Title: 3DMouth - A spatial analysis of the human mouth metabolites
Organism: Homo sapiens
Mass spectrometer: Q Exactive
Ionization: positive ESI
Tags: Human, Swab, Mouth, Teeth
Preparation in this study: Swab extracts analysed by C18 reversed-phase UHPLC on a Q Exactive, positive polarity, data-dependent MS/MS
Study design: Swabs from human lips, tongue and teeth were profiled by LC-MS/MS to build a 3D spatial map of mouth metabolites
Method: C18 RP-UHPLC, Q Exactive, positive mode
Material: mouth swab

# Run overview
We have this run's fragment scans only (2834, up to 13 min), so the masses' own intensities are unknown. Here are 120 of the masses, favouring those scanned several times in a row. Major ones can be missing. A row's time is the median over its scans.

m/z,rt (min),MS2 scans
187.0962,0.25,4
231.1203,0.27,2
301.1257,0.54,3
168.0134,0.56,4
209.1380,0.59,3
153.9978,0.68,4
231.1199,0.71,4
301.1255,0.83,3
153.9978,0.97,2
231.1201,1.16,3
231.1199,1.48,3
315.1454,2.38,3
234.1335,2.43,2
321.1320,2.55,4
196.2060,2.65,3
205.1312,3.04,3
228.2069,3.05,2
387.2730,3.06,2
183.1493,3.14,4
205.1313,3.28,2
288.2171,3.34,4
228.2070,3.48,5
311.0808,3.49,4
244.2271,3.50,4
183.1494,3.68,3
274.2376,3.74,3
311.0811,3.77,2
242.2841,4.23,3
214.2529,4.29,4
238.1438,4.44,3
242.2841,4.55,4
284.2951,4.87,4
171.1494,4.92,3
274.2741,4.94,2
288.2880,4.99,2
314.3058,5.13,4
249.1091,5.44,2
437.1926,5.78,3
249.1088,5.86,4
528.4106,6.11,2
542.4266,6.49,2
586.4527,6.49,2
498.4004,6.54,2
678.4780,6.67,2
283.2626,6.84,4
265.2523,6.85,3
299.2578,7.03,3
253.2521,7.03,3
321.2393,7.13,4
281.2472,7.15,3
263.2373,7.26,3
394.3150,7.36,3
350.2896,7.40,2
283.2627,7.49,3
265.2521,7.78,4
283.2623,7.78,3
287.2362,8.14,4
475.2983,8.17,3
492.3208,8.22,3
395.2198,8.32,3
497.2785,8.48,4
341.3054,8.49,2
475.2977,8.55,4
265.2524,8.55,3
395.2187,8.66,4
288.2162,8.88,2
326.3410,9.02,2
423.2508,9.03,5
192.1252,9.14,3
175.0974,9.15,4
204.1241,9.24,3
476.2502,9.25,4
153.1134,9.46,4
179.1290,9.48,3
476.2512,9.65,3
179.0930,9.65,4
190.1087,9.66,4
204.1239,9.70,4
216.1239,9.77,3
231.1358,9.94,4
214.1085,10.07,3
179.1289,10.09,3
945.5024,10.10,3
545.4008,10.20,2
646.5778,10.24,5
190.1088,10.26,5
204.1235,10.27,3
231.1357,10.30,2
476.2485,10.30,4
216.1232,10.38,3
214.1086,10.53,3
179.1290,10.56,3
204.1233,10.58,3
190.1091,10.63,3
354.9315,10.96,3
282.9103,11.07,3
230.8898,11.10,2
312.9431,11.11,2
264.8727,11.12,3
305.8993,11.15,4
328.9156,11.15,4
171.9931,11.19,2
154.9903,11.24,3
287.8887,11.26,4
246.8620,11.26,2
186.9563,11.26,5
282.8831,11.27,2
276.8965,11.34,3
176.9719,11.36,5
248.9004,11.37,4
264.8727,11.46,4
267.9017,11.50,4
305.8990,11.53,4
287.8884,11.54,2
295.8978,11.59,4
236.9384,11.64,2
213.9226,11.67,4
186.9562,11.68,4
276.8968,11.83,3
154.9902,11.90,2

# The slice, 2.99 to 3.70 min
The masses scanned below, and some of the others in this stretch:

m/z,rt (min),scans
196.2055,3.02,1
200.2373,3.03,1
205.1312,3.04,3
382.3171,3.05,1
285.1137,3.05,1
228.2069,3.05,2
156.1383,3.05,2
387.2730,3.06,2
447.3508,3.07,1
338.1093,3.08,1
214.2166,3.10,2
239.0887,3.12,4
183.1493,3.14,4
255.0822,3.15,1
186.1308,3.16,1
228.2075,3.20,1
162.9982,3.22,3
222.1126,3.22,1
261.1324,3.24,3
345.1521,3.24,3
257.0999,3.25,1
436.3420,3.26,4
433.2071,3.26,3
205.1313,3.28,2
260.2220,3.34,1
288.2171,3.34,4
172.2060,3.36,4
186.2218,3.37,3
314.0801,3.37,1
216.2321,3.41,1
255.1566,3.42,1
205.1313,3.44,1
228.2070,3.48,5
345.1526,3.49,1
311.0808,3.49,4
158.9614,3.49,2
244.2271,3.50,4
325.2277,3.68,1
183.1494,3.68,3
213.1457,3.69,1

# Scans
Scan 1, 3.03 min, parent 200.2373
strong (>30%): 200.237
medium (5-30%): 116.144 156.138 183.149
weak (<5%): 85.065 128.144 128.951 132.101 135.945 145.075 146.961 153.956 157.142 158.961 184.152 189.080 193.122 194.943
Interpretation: Tentative composition C13H30N+.

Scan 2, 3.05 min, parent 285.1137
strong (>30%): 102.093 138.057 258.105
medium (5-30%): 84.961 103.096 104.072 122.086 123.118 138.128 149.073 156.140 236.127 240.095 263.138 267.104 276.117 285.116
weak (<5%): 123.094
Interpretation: Mass differences fit H2O to 267.104. By mass alone: 123.118 C9H15+, 104.072 C4H10NO2+, 102.093 C5H12NO+. Formula: undetermined. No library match.

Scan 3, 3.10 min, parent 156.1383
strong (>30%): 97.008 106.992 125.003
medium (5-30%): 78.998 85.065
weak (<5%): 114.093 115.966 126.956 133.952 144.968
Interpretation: Tentative composition C9H18NO+. Possibly formed in the source. Much of the strong signal is not assigned to this ion.

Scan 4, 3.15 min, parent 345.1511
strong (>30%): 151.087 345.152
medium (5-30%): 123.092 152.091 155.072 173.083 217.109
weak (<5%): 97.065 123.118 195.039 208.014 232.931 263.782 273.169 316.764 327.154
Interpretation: Composition C14H26NaO8+; not identified further. This ion alone may not settle the call.

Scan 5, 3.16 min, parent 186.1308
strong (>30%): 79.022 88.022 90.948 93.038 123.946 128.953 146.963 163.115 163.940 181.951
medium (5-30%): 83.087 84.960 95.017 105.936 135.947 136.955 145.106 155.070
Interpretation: Tentative composition C10H20NS+. Much of the strong signal is not assigned to this ion.

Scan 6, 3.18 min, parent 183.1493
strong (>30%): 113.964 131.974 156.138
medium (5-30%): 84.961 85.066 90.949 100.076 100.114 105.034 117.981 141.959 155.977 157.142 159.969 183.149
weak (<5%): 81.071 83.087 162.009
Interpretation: Tentative composition C10H19N2O+. This scan alone may not settle the call.

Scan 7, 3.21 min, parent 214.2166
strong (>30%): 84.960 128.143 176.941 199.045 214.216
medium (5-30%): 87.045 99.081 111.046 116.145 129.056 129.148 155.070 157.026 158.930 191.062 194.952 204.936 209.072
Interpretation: C13H28NO+; most likely C13H27NO as [M+H]+. No structure assigned. Much of the strong signal is not assigned to this ion.

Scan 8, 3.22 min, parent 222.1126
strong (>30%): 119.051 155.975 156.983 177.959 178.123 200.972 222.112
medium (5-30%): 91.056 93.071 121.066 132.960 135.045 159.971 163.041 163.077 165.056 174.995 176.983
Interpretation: Composition C12H16NO3+; not identified further. Much of the strong signal is not assigned to this ion.

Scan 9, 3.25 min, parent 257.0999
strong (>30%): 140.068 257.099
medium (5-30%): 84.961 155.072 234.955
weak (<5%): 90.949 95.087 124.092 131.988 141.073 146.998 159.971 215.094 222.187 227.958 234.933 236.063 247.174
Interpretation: Composition C10H18NaO6+; not identified further. This ion alone may not settle the call.

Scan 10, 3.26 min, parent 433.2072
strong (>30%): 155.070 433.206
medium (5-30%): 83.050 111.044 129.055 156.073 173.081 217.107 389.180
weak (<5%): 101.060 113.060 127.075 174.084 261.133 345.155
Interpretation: [M+H]+ of C20H32O10; best candidate, uncertain: 1,4,7,14,17,20-hexaoxacyclohexacosane-8,13,21,26-tetrone, O=C1CCCCC(=O)OCCOCCOC(=O)CCCCC(=O)OCCOCCO1. (p = 0.67). Class: Carboxylic acids and derivatives.
Peak assignments: m/z 433.206 precursor; m/z 389.180 C18H29O9+ (C2H4O lost); m/z 217.107 C10H17O5+; m/z 173.081 C8H13O4+; m/z 155.070 C8H11O3+; m/z 129.055 C6H9O3+; m/z 127.075 C7H11O2+; m/z 111.044 C6H7O2+; m/z 83.050 C5H7O+
Candidates for C20H32O10 [M+H]+, with the chance of each: 1,4,7,14,17,20-hexaoxacyclohexacosane-8,13,21,26-tetrone, O=C1CCCCC(=O)OCCOCCOC(=O)CCCCC(=O)OCCOCCO1 (67%); none of these (33%)

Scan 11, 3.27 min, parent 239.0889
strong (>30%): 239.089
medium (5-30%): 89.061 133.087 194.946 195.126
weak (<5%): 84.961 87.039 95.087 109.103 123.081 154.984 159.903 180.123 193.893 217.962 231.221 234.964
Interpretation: [M+Na]+ of C10H16O5; best candidate, uncertain: Lactone G (AA-DEG), O=C1CCCCC(=O)OCCOCCO1. This ion alone may not settle the call. (p = 0.58).
Peak assignments: m/z 239.089 precursor; m/z 133.087 C6H13O3+; m/z 123.081 C8H11O+; m/z 109.103 C8H13+; m/z 95.087 C7H11+; m/z 89.061 C4H9O2+

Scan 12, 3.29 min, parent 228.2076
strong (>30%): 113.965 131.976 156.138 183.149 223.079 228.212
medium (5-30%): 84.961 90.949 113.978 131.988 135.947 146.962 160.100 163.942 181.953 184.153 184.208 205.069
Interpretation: Tentative composition C12H26N3O+. This scan alone may not settle the call.

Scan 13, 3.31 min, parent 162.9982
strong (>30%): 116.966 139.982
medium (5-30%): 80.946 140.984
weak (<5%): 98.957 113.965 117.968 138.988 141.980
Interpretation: Reads as inorganic or metal-containing ion. (p = 0.80)

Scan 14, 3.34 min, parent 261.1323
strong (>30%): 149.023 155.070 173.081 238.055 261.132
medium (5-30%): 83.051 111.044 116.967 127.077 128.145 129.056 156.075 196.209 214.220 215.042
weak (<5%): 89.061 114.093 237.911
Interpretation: Reads as magnesium adduct ion (MgC12H19N3O2+). (p = 0.65)

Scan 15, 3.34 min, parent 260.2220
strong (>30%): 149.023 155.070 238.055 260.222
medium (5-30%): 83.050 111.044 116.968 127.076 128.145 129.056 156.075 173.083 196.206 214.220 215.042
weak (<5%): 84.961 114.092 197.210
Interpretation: Tentative composition C14H30NO3+. This scan alone may not settle the call. Much of the strong signal is not assigned to this ion.

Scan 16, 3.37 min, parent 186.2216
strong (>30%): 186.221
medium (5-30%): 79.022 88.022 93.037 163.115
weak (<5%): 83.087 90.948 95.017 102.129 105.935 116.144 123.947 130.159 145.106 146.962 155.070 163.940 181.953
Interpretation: Tentative composition C12H28N+. The call may need more than this one scan.

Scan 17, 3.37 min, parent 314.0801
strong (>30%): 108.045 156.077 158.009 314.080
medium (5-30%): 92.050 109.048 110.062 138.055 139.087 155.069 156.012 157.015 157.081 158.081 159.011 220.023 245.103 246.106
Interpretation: By mass alone: 110.062 C6H8NO+, 92.050 C6H6N+. Tentative formulas, best first: C12H16N3O5S+, score 0.16. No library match.

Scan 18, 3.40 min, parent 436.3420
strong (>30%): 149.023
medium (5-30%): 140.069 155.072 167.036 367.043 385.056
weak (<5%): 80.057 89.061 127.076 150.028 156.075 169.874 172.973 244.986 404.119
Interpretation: C26H46NO4+; most likely C26H42O4 as [M+NH4]+. No structure assigned. This scan alone may not settle the call. (p = 0.71).
Peak assignments: m/z 167.036 C8H7O4+; m/z 155.072 C8H11O3+; m/z 149.023 C8H5O3+
Candidates for C26H42O4 [M+NH4]+, with the chance of each: Dinonyl phthalate, CCCCCCCCCOC(=O)c1ccccc1C(=O)OCCCCCCCCC (5%); bis[(2R)-nonan-2-yl] benzene-1,4-dicarboxylate, CCCCCCCC(C)OC(=O)c1ccc(C(=O)OC(C)CCCCCCC)cc1 (3%); dinonan-2-yl benzene-1,3-dicarboxylate, CCCCCCCC(C)OC(=O)c1cccc(C(=O)OC(C)CCCCCCC)c1 (3%); Di(2,6-dimethyl-4-heptyl) phthalate, CC(C)CC(CC(C)C)OC(=O)c1ccccc1C(=O)OC(CC(C)C)CC(C)C (3%); none of these (86%)

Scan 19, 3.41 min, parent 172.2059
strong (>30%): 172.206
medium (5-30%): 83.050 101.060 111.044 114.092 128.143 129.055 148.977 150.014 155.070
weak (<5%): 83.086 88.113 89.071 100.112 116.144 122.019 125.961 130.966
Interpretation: Tentative composition C11H26N+. The call may need more than this one scan.

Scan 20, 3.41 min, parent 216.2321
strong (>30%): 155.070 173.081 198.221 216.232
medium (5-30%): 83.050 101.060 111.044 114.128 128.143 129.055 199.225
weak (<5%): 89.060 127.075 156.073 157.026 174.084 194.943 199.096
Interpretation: Mass differences fit H2O to 198.221. By mass alone: 128.143 C8H18N+, 114.128 C7H16N+. Formula: undetermined. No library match.

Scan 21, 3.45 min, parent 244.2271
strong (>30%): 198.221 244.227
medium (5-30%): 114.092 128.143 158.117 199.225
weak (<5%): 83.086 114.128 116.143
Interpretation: C14H30NO2+; most likely C14H29NO2 as [M+H]+. No structure assigned. (p = 0.89). Class: Carboxylic acids and derivatives. This scan alone may not settle the call.
Peak assignments: m/z 244.227 precursor; m/z 198.221 C13H28N+ (CH2O2 lost); m/z 158.117 C8H16NO2+ (C6H14 lost); m/z 128.143 C8H18N+; m/z 114.092 C6H12NO+

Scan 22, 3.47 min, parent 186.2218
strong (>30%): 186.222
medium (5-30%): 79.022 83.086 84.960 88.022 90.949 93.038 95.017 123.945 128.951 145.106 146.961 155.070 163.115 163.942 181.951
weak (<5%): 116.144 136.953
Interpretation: Tentative composition C12H28N+. Possibly formed in the source.

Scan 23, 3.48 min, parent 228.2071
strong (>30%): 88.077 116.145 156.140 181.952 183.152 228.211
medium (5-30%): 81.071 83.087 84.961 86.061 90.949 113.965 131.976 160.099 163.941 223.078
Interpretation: Tentative composition C12H26N3O+. The call may need more than this one scan.

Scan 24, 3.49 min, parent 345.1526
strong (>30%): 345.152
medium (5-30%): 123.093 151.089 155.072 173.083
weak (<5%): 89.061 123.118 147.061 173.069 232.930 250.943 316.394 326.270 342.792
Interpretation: By mass alone: 123.118 C9H15+, 123.093 C7H11N2+, 89.061 C4H9O2+. Commonly read as 89.061 (polyethylene glycol unit), though other structures fit. Formula: undetermined. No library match.

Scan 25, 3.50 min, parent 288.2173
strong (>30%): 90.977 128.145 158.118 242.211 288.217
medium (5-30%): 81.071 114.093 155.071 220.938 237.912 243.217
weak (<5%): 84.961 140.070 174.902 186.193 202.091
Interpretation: Composition C15H30NO4+; not identified further. (p = 0.98). Class: Carboxylic acids and derivatives. This scan alone may not settle the call.
Peak assignments: m/z 288.217 precursor; m/z 242.211 C14H28NO2+ (CH2O2 lost); m/z 158.118 C8H16NO2+; m/z 155.071 C8H11O3+; m/z 140.070 C7H10NO2+; m/z 128.145 C8H18N+; m/z 114.093 C6H12NO+; m/z 81.071 C6H9+

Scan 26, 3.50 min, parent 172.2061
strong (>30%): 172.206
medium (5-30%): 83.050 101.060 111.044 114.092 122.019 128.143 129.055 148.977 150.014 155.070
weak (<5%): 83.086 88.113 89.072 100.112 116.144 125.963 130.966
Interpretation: Tentative composition C11H26N+. The call may need more than this one scan.

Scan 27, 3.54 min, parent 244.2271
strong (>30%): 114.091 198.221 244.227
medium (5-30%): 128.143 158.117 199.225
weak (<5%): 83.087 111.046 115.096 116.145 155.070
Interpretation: C14H30NO2+; most likely C14H29NO2 as [M+H]+. No structure assigned. (p = 0.85). Class: Carboxylic acids and derivatives. This scan alone may not settle the call.
Peak assignments: m/z 244.227 precursor; m/z 198.221 C13H28N+ (CH2O2 lost); m/z 158.117 C8H16NO2+ (C6H14 lost); m/z 128.143 C8H18N+; m/z 114.091 C6H12NO+

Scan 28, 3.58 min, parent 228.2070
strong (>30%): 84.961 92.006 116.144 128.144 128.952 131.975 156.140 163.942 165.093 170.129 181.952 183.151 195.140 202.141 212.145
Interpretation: Tentative composition C12H26N3O+. The call may need more than this one scan.

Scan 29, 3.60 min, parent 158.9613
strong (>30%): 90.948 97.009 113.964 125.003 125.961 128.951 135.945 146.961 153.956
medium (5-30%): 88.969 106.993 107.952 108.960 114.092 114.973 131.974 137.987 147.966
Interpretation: Reads as salt cluster ion. (p = 0.80)

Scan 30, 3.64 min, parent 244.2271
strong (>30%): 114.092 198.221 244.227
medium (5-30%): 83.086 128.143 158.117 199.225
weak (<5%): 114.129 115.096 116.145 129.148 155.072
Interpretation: C14H30NO2+; most likely C14H29NO2 as [M+H]+. No structure assigned. (p = 0.92). Class: Carboxylic acids and derivatives. This scan alone may not settle the call.
Peak assignments: m/z 244.227 precursor; m/z 198.221 C13H28N+ (CH2O2 lost); m/z 158.117 C8H16NO2+ (C6H14 lost); m/z 128.143 C8H18N+; m/z 114.129 C7H16N+; m/z 114.092 C6H12NO+; m/z 83.086 C6H11+

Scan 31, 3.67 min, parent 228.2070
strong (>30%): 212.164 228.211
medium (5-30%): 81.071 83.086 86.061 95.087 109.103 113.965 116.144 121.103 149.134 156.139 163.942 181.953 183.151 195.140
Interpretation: Tentative composition C12H26N3O+. The call may need more than this one scan. (p = 0.70).
Peak assignments: m/z 228.211 precursor; m/z 183.151 C10H19N2O+ (C2H7N lost); m/z 156.139 C9H18NO+ (C3H8N2 lost); m/z 149.134 C11H17+; m/z 121.103 C9H13+; m/z 116.144 C7H18N+; m/z 109.103 C8H13+; m/z 95.087 C7H11+; m/z 86.061 C4H8NO+; m/z 83.086 C6H11+; m/z 81.071 C6H9+

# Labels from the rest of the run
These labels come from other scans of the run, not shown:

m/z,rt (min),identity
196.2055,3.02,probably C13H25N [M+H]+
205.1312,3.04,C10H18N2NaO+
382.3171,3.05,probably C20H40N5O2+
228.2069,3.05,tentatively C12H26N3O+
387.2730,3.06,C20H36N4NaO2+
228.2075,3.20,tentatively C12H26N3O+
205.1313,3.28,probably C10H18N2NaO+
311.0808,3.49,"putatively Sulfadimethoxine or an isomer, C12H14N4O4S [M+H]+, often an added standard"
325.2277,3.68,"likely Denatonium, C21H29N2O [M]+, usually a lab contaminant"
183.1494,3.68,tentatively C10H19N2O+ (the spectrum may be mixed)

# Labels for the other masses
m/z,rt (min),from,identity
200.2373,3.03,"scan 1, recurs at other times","tentatively C13H30N+ (perhaps background, or a peak's tail)"
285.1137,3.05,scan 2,no label
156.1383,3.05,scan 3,tentatively C9H18NO+ (the spectrum may be mixed)
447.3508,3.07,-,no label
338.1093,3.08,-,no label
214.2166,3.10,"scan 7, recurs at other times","probably C13H27NO [M+H]+ (the spectrum may be mixed) (perhaps background, or a peak's tail)"
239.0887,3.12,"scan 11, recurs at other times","tentatively Lactone G (AA-DEG), C10H16O5 [M+Na]+, usually a lab contaminant (perhaps background, or a peak's tail)"
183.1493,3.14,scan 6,tentatively C10H19N2O+
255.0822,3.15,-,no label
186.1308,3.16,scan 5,tentatively C10H20NS+ (the spectrum may be mixed)
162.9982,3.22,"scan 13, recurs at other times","probably an inorganic or metal-containing ion (perhaps background, or a peak's tail)"
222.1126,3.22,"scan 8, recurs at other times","probably C12H16NO3+ (the spectrum may be mixed) (perhaps background, or a peak's tail)"
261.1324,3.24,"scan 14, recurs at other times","probably a magnesium adduct ion (perhaps background, or a peak's tail)"
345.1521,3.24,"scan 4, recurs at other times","probably C14H26NaO8+ (perhaps background, or a peak's tail)"
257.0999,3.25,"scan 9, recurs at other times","probably C10H18NaO6+ (perhaps background, or a peak's tail)"
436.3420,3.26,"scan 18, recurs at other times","probably C26H42O4 [M+NH4]+ (perhaps background, or a peak's tail)"
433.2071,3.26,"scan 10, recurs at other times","tentatively 1,4,7,14,17,20-hexaoxacyclohexacosane-8,13,21,26-tetrone, C20H32O10 [M+H]+, usually a lab contaminant (perhaps background, or a peak's tail)"
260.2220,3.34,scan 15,tentatively C14H30NO3+ (the spectrum may be mixed)
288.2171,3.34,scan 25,probably C15H30NO4+
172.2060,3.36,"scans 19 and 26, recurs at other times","tentatively C11H26N+ (perhaps background, or a peak's tail)"
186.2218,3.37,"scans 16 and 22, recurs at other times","tentatively C12H28N+ (perhaps background, or a peak's tail)"
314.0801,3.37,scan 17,no label
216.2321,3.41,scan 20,no label
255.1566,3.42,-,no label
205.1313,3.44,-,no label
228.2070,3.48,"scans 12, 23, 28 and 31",tentatively C12H26N3O+
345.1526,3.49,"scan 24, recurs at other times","no label (perhaps background, or a peak's tail)"
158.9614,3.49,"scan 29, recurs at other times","probably a salt cluster ion (perhaps background, or a peak's tail)"
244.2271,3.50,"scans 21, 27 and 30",probably C14H29NO2 [M+H]+
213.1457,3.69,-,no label